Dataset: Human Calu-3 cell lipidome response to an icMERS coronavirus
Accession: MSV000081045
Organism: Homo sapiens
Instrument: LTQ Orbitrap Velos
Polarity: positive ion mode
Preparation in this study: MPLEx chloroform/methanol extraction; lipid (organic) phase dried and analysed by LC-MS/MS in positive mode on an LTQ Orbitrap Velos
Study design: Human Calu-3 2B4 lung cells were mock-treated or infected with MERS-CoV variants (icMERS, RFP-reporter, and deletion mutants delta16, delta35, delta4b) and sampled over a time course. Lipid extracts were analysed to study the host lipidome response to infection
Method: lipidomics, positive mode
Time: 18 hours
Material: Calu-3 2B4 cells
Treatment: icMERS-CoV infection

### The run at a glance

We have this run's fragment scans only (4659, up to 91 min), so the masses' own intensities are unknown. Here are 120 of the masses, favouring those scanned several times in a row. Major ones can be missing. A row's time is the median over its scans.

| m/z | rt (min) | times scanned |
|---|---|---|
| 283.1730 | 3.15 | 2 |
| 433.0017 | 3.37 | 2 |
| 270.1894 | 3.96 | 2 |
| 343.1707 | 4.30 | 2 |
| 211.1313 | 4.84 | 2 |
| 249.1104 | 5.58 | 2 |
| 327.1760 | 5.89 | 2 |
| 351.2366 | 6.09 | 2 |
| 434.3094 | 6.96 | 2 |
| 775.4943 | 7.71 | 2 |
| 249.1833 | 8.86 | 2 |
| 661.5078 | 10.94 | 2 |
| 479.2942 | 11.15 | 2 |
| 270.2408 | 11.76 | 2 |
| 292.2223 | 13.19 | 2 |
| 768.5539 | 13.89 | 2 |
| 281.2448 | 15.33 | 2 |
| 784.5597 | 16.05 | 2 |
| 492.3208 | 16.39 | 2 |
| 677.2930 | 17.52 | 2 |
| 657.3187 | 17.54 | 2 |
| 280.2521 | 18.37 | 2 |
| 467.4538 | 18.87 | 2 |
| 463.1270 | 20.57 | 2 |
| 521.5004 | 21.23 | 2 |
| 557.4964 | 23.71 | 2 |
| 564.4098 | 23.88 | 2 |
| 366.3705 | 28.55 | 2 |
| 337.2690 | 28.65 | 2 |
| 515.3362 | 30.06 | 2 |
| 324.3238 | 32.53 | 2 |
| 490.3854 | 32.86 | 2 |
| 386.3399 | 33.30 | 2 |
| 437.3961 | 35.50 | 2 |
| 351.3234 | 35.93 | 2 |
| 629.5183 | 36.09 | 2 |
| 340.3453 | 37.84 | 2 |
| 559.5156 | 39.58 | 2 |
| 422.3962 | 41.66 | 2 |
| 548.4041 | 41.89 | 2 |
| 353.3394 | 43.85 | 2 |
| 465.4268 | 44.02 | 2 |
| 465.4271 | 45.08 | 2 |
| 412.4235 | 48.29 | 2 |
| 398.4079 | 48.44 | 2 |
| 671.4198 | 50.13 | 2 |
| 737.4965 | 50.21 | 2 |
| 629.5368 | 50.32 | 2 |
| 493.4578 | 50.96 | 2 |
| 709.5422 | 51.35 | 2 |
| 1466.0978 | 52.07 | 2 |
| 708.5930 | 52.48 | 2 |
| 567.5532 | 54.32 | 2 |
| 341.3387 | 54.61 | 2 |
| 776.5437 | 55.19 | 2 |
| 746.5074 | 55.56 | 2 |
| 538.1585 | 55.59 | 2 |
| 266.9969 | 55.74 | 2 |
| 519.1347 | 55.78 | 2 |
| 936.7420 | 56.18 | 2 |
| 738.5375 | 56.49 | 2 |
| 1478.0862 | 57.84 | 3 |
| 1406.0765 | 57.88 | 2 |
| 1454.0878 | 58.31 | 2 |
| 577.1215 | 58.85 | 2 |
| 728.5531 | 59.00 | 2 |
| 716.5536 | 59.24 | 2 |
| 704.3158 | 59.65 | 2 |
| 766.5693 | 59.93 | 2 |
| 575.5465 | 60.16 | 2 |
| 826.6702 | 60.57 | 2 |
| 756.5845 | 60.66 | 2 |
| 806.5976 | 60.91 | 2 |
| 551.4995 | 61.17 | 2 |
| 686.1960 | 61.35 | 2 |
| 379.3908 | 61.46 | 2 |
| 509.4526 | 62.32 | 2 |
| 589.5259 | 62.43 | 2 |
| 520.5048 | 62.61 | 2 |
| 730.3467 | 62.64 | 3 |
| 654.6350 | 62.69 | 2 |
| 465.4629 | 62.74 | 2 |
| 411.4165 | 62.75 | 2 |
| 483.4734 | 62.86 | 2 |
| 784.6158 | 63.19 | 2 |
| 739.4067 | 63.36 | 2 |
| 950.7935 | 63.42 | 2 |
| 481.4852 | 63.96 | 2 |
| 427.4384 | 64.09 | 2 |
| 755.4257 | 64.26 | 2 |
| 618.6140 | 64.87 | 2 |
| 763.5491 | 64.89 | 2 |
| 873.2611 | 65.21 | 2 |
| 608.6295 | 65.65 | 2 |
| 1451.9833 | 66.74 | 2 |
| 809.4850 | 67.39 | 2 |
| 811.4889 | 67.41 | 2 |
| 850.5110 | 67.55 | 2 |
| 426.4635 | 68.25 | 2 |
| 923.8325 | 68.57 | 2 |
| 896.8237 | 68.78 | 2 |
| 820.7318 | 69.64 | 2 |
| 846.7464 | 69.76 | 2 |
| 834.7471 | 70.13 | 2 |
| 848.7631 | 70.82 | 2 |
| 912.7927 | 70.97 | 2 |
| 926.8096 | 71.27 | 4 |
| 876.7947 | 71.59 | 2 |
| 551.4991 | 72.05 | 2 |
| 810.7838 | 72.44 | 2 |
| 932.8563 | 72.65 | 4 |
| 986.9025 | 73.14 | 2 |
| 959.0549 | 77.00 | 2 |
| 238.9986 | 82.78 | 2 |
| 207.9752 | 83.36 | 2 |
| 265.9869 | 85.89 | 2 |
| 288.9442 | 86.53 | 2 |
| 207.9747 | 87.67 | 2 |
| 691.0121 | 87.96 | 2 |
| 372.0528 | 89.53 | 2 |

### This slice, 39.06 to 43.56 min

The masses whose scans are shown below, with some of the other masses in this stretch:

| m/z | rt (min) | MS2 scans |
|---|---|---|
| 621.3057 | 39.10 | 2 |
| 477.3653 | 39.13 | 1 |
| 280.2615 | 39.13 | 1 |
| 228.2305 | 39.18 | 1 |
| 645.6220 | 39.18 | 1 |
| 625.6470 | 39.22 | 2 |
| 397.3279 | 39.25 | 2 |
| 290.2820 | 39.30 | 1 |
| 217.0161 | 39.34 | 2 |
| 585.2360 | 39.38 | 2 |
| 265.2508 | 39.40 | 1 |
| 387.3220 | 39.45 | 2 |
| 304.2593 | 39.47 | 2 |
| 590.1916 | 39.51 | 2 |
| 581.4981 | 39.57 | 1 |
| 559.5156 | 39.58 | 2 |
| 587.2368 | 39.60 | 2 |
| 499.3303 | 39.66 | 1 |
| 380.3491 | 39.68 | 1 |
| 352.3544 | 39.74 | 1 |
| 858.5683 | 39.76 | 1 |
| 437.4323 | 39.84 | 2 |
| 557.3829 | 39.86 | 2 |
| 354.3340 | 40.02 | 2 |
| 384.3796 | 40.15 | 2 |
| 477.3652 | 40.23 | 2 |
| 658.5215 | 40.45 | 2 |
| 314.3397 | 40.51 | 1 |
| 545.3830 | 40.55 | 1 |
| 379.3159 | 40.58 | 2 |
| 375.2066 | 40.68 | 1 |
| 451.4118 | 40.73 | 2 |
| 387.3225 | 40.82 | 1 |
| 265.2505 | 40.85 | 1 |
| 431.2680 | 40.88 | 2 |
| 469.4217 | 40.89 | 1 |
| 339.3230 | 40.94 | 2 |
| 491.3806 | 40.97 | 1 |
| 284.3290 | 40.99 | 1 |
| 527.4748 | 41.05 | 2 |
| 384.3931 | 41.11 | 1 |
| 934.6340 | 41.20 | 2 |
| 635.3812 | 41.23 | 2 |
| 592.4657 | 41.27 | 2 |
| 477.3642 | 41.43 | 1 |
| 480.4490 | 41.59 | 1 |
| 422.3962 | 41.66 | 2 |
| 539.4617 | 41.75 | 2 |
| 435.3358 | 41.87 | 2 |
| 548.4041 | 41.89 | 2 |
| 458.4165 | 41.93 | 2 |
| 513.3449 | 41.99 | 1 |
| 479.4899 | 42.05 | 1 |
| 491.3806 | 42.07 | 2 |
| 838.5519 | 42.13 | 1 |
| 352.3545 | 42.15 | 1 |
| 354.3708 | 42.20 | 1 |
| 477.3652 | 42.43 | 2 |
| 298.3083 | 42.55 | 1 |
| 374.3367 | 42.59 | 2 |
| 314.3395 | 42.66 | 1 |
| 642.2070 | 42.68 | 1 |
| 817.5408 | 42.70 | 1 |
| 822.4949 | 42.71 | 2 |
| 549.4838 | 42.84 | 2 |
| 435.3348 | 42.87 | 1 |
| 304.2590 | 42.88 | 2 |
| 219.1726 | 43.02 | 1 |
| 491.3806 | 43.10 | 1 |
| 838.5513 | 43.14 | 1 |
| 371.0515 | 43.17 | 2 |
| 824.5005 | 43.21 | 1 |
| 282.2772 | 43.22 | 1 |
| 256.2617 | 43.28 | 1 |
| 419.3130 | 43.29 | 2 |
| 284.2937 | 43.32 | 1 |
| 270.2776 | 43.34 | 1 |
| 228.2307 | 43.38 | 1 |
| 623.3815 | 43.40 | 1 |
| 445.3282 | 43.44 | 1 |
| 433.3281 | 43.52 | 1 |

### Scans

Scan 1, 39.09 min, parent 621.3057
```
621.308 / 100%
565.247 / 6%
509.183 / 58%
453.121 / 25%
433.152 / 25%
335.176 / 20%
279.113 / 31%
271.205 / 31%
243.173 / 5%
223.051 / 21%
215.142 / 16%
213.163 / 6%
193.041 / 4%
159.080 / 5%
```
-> Ion C33H51O7P2+, likely [M+H]+ of C33H50O7P2; structure open. Likely class: Benzene and substituted derivatives.
Annotated peaks: 159.080 C11H11O+; 213.163 C16H21+; 215.142 C15H19O+; 223.051 C11H12O3P+; 243.173 C17H23O+; 271.205 C19H27O+; 279.113 C15H20O3P+; 335.176 C19H28O3P+; 433.152 C19H31O7P2+; 453.121 C21H27O7P2+; 509.183 C25H35O7P2+; 565.247 C29H43O7P2+; 621.308 C33H51O7P2+ precursor

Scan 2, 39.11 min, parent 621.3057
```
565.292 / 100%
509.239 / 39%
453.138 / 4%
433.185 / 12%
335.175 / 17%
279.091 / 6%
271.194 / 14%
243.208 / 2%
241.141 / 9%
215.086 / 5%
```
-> The ion is C33H51O7P2+. This scan alone may not settle the call. Much of the strong signal is not assigned to this ion.

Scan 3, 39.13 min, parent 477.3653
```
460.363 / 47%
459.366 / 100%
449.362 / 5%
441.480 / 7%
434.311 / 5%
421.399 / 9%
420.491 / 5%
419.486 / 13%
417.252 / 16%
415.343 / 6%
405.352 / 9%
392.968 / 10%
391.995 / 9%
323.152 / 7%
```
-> Best ion formula, uncertain: C28H49N2O4+. This scan alone may not settle the call.

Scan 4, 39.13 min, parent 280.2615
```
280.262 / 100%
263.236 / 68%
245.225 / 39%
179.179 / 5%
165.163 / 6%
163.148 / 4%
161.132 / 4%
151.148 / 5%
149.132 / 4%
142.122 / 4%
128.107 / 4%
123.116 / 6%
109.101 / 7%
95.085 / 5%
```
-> The ion is C18H34NO+.
Annotated peaks: 95.085 C7H11+; 109.101 C8H13+; 123.116 C9H15+; 128.107 C7H14NO+; 142.122 C8H16NO+; 149.132 C11H17+; 151.148 C11H19+; 163.148 C12H19+; 165.163 C12H21+; 179.179 C13H23+; 245.225 C18H29+; 263.236 C18H31O+; 280.262 C18H34NO+ precursor

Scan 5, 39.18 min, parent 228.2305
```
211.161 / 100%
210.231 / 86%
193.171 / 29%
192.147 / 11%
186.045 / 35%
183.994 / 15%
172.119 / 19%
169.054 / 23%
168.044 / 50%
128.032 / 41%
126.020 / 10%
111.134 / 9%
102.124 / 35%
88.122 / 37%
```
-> Best ion formula, uncertain: C14H30NO+. This scan alone may not settle the call. Much of the strong signal is not assigned to this ion.

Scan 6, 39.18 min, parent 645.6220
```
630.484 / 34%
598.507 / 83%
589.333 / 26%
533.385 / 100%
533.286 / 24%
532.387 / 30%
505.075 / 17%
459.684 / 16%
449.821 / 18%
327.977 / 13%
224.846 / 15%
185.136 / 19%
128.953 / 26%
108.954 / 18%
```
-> Best ion formula, uncertain: C40H82N2NaO2+. This ion alone may not settle the call.

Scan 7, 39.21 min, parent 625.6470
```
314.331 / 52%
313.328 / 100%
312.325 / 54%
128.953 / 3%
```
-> Best ion formula, uncertain: C40H83N2O2+. What was isolated is the M+2 isotope of that ion.

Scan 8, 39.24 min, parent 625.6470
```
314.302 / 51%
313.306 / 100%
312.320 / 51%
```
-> Best ion formula, uncertain: C40H83N2O2+. What was isolated is the M+2 isotope of that ion.

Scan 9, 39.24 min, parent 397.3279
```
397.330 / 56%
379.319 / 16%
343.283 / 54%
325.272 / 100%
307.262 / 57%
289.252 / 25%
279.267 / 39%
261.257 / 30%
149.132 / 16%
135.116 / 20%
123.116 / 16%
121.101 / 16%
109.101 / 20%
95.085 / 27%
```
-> The ion is C24H45O4+.
Possible structures for C24H44O4 [M+H]+ (probability): 1,6-dioxacyclohexacosane-7,26-dione, O=C1CCCCCCCCCCCCCCCCCCC(=O)OCCCCO1, p=11%; not listed, p=89%
Annotated peaks: 95.085 C7H11+; 109.101 C8H13+; 121.101 C9H13+; 123.116 C9H15+; 135.116 C10H15+; 149.132 C11H17+; 261.257 C19H33+; 279.267 C19H35O+; 307.262 C20H35O2+; 325.272 C20H37O3+; 343.283 C20H39O4+; 379.319 C24H43O3+; 397.330 C24H45O4+ precursor

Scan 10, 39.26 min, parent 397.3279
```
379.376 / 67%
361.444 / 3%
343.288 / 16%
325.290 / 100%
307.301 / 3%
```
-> The ion is C24H45O4+. This scan alone may not settle the call.

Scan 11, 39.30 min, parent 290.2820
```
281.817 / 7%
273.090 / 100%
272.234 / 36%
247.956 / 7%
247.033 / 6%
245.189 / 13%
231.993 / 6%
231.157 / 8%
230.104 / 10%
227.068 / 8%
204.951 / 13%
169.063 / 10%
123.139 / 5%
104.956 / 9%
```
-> Best ion formula, uncertain: C20H36N+.

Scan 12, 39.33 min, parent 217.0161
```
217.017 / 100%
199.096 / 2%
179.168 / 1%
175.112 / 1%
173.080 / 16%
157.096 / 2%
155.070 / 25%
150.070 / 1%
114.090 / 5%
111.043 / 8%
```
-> By mass alone: 111.043 C6H7O2+.

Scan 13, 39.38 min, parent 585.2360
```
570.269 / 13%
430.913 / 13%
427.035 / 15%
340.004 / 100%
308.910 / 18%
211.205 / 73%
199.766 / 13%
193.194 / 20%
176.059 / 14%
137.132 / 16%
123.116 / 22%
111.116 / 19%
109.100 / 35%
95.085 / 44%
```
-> By mass alone: 137.132 C10H17+, 123.116 C9H15+, 111.116 C8H15+, 109.100 C8H13+, 95.085 C7H11+.

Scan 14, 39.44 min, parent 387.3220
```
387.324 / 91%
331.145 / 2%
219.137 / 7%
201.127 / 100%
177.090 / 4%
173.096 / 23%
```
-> Best ion formula, uncertain: C26H43O2+.
Annotated peaks: 173.096 C12H13O+; 201.127 C14H17O+; 219.137 C14H19O2+; 387.324 C26H43O2+ precursor

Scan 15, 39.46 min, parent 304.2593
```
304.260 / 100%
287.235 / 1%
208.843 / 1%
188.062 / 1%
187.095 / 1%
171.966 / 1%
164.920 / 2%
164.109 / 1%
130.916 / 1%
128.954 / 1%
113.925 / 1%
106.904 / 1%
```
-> The ion is C18H35NNaO+. This ion alone may not settle the call.

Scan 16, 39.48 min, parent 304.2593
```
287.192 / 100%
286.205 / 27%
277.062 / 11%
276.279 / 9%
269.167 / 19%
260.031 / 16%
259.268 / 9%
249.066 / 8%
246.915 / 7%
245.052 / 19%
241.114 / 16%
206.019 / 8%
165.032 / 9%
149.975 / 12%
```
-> Best ion formula, uncertain: C18H35NNaO+. This ion alone may not settle the call. Much of the strong signal is not assigned to this ion.

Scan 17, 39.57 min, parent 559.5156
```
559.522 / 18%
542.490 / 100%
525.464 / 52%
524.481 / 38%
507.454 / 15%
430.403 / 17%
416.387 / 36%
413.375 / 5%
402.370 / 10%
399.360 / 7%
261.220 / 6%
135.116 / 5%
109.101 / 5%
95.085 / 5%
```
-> Best ion formula, uncertain: C36H67N2O2+.
Annotated peaks: 95.085 C7H11+; 109.101 C8H13+; 135.116 C10H15+; 261.220 C18H29O+; 399.360 C28H47O+; 402.370 C27H48NO+; 413.375 C29H49O+; 416.387 C28H50NO+; 430.403 C29H52NO+; 524.481 C36H62NO+; 542.490 C36H64NO2+; 559.522 C36H67N2O2+ precursor

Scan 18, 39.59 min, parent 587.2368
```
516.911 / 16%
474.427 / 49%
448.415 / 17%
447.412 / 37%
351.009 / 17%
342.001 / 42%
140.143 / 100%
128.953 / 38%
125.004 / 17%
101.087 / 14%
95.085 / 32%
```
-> By mass alone: 140.143 C9H18N+, 95.085 C7H11+.

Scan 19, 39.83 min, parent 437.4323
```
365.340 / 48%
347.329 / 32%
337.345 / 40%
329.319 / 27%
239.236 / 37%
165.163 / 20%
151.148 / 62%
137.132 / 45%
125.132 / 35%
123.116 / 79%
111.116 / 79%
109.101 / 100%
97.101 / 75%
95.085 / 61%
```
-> Ion C29H57O2+, likely [M+H]+ of C29H56O2; structure open.
Annotated peaks: 95.085 C7H11+; 97.101 C7H13+; 109.101 C8H13+; 111.116 C8H15+; 123.116 C9H15+; 125.132 C9H17+; 137.132 C10H17+; 151.148 C11H19+; 165.163 C12H21+; 239.236 C16H31O+; 337.345 C23H45O+; 365.340 C24H45O2+

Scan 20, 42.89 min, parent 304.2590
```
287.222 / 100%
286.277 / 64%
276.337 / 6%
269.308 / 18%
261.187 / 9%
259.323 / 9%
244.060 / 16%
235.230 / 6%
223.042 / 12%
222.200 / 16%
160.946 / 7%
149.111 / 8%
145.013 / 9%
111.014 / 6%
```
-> Best ion formula, uncertain: C18H35NNaO+. This ion alone may not settle the call.

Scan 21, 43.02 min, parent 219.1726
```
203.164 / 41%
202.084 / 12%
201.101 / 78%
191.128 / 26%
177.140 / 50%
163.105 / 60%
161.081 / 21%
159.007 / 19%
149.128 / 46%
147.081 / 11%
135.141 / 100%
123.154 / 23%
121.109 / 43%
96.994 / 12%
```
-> Not annotated.

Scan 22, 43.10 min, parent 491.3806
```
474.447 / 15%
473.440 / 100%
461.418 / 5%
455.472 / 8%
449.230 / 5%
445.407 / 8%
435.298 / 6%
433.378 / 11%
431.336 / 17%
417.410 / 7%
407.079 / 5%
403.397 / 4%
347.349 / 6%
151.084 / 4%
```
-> Best ion formula, uncertain: C29H51N2O4+. This scan alone may not settle the call.

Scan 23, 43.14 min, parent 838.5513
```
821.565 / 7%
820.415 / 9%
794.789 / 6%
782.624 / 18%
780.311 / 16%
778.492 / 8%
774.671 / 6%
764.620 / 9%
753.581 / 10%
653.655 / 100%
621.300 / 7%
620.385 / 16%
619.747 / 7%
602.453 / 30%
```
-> Best ion formula, uncertain: C46H81NO10P+. This scan alone may not settle the call. Much of the strong signal is not assigned to this ion.

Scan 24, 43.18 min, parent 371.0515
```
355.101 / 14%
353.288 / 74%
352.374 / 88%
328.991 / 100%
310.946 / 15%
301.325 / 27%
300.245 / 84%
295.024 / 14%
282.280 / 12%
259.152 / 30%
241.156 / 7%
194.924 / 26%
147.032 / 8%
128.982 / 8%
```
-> Reads as metal adduct ion. This scan alone may not settle the call.

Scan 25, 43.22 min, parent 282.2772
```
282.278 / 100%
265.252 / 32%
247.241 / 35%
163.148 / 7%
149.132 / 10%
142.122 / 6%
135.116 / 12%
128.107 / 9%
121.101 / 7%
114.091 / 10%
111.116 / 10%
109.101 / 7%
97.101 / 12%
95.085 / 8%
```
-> Tentatively the lipid FA 18:1 amide (C18H35NO, [M+H]+).
Annotated peaks: 95.085 C7H11+; 97.101 C7H13+; 109.101 C8H13+; 111.116 C8H15+; 114.091 C6H12NO+; 121.101 C9H13+; 128.107 C7H14NO+; 135.116 C10H15+; 142.122 C8H16NO+; 149.132 C11H17+; 247.241 C18H31+; 265.252 C18H33O+; 282.278 C18H36NO+ precursor

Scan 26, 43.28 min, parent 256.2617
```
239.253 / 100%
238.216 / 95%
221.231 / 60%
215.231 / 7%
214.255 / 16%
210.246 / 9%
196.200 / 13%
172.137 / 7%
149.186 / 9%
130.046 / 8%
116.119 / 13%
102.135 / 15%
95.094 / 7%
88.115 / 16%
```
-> Best ion formula, uncertain: C16H34NO+. Much of the strong signal is not assigned to this ion.

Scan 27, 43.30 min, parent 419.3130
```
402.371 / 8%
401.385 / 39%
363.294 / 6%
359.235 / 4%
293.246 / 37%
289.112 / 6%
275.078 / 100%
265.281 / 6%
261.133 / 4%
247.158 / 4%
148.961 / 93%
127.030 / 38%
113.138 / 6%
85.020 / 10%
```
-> The ion is C26H43O4+. This scan alone may not settle the call. Much of the strong signal is not assigned to this ion.

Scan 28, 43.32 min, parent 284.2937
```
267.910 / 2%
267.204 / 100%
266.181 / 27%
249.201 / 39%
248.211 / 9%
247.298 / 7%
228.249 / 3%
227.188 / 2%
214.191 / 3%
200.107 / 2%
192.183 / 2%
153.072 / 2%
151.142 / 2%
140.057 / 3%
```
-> Best ion formula, uncertain: C18H38NO+. This scan alone may not settle the call. Much of the strong signal is not assigned to this ion.

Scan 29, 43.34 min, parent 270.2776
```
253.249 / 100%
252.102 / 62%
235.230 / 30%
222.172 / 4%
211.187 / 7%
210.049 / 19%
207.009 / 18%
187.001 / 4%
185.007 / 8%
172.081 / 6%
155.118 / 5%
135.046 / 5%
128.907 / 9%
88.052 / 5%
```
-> Best ion formula, uncertain: C17H36NO+.

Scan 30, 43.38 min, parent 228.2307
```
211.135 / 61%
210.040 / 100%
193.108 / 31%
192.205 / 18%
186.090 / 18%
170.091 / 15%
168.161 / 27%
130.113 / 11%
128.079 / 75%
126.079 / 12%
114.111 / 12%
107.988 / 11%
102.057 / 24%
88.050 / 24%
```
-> Best ion formula, uncertain: C14H30NO+. This scan alone may not settle the call. Much of the strong signal is not assigned to this ion.

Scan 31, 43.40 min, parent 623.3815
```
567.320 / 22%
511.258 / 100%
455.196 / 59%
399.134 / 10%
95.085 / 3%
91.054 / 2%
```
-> Mass differences fit C4H8 to 567.320. Formula candidates: C38H56O5P+ 0.36.

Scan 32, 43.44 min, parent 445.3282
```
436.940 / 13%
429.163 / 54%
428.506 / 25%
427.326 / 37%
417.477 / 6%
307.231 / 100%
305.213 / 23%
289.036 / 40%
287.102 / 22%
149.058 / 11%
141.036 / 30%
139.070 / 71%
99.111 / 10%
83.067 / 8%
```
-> Best ion formula, uncertain: C28H45O4+. This scan alone may not settle the call.

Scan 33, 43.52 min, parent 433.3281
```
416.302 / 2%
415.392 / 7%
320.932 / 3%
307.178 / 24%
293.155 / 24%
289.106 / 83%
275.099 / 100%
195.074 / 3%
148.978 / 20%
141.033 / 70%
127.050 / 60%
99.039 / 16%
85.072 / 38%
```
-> Best ion formula, uncertain: C27H45O4+. This scan alone may not settle the call. Much of the strong signal is not assigned to this ion.

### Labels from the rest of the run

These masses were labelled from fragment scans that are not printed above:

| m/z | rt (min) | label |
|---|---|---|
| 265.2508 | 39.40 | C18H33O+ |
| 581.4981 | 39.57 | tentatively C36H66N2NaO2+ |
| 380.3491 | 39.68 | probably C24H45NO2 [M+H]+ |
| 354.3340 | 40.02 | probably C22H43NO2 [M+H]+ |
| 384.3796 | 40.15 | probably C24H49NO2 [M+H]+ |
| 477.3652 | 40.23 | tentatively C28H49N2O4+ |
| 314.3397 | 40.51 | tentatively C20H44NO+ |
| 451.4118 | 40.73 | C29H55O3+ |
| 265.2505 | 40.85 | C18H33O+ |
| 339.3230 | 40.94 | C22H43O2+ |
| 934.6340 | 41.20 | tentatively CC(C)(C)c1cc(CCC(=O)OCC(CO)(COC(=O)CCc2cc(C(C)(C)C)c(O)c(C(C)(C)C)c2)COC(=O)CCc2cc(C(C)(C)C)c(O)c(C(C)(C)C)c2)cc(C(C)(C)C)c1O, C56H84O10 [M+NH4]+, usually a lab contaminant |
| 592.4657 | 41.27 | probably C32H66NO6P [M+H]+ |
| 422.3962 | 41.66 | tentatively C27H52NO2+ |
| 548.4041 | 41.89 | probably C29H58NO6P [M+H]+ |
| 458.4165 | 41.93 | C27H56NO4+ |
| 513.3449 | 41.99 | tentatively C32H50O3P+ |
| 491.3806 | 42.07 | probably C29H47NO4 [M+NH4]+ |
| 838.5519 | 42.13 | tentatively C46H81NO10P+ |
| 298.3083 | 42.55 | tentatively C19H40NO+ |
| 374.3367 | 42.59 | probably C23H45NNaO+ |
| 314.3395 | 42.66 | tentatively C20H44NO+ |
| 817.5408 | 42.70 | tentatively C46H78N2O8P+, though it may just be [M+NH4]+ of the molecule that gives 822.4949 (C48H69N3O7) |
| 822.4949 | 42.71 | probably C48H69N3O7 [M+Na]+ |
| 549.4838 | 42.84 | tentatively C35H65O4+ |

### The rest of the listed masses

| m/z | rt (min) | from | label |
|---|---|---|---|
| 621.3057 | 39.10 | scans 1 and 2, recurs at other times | probably C33H50O7P2 [M+H]+ (perhaps background, or a peak's tail) |
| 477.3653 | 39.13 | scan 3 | tentatively C28H49N2O4+ |
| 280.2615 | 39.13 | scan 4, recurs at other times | C18H34NO+ (perhaps background, or a peak's tail) |
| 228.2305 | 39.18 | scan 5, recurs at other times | tentatively C14H30NO+ (the spectrum may be mixed) (perhaps background, or a peak's tail) |
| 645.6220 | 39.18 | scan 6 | tentatively C40H82N2NaO2+ |
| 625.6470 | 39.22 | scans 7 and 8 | perhaps an isotope peak of C40H83N2O2+ |
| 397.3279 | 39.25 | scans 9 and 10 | C24H45O4+ |
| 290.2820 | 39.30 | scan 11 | tentatively C20H36N+ |
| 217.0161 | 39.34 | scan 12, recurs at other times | no label (perhaps background, or a peak's tail) |
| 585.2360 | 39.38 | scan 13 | no label |
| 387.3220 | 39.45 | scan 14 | tentatively C26H43O2+ |
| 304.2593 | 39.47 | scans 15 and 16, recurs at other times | probably C18H35NNaO+ (perhaps background, or a peak's tail) |
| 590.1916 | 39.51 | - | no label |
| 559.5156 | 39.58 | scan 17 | tentatively C36H67N2O2+ |
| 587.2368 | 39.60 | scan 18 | no label |
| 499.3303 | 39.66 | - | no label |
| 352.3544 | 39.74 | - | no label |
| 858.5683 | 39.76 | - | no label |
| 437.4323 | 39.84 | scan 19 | probably C29H56O2 [M+H]+ |
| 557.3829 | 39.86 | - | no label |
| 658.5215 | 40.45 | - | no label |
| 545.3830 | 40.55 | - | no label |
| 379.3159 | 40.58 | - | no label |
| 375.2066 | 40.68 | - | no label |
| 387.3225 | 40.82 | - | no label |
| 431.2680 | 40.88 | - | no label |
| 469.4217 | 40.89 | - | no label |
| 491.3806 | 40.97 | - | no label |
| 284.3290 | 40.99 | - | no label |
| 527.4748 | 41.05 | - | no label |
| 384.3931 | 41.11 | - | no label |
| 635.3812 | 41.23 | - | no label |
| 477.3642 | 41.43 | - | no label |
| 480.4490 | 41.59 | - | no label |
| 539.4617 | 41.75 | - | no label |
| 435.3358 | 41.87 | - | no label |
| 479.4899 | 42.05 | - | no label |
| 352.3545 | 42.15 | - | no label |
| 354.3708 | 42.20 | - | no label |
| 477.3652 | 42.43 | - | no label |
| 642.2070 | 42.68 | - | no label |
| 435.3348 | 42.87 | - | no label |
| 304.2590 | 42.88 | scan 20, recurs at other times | tentatively C18H35NNaO+ (perhaps background, or a peak's tail) |
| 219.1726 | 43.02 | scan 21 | no label |
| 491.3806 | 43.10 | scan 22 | tentatively C29H51N2O4+ |
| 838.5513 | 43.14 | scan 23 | tentatively C46H81NO10P+ (the spectrum may be mixed) |
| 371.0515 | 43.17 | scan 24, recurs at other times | probably a metal adduct ion (perhaps background, or a peak's tail) |
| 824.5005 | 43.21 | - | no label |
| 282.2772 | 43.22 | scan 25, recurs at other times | tentatively FA 18:1 amide, C18H35NO [M+H]+, usually a lab contaminant (perhaps background, or a peak's tail) |
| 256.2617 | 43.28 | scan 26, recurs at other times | tentatively C16H34NO+ (the spectrum may be mixed) (perhaps background, or a peak's tail) |
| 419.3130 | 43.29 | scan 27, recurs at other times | probably C26H43O4+ (the spectrum may be mixed) (perhaps background, or a peak's tail) |
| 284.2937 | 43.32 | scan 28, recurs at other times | tentatively C18H38NO+ (the spectrum may be mixed) (perhaps background, or a peak's tail) |
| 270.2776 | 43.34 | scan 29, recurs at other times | tentatively C17H36NO+ (perhaps background, or a peak's tail) |
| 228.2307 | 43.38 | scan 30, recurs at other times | tentatively C14H30NO+ (the spectrum may be mixed) (perhaps background, or a peak's tail) |
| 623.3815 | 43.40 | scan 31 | no label |
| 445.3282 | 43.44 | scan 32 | tentatively C28H45O4+ |
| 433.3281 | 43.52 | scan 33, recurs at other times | tentatively C27H45O4+ (the spectrum may be mixed) (perhaps background, or a peak's tail) |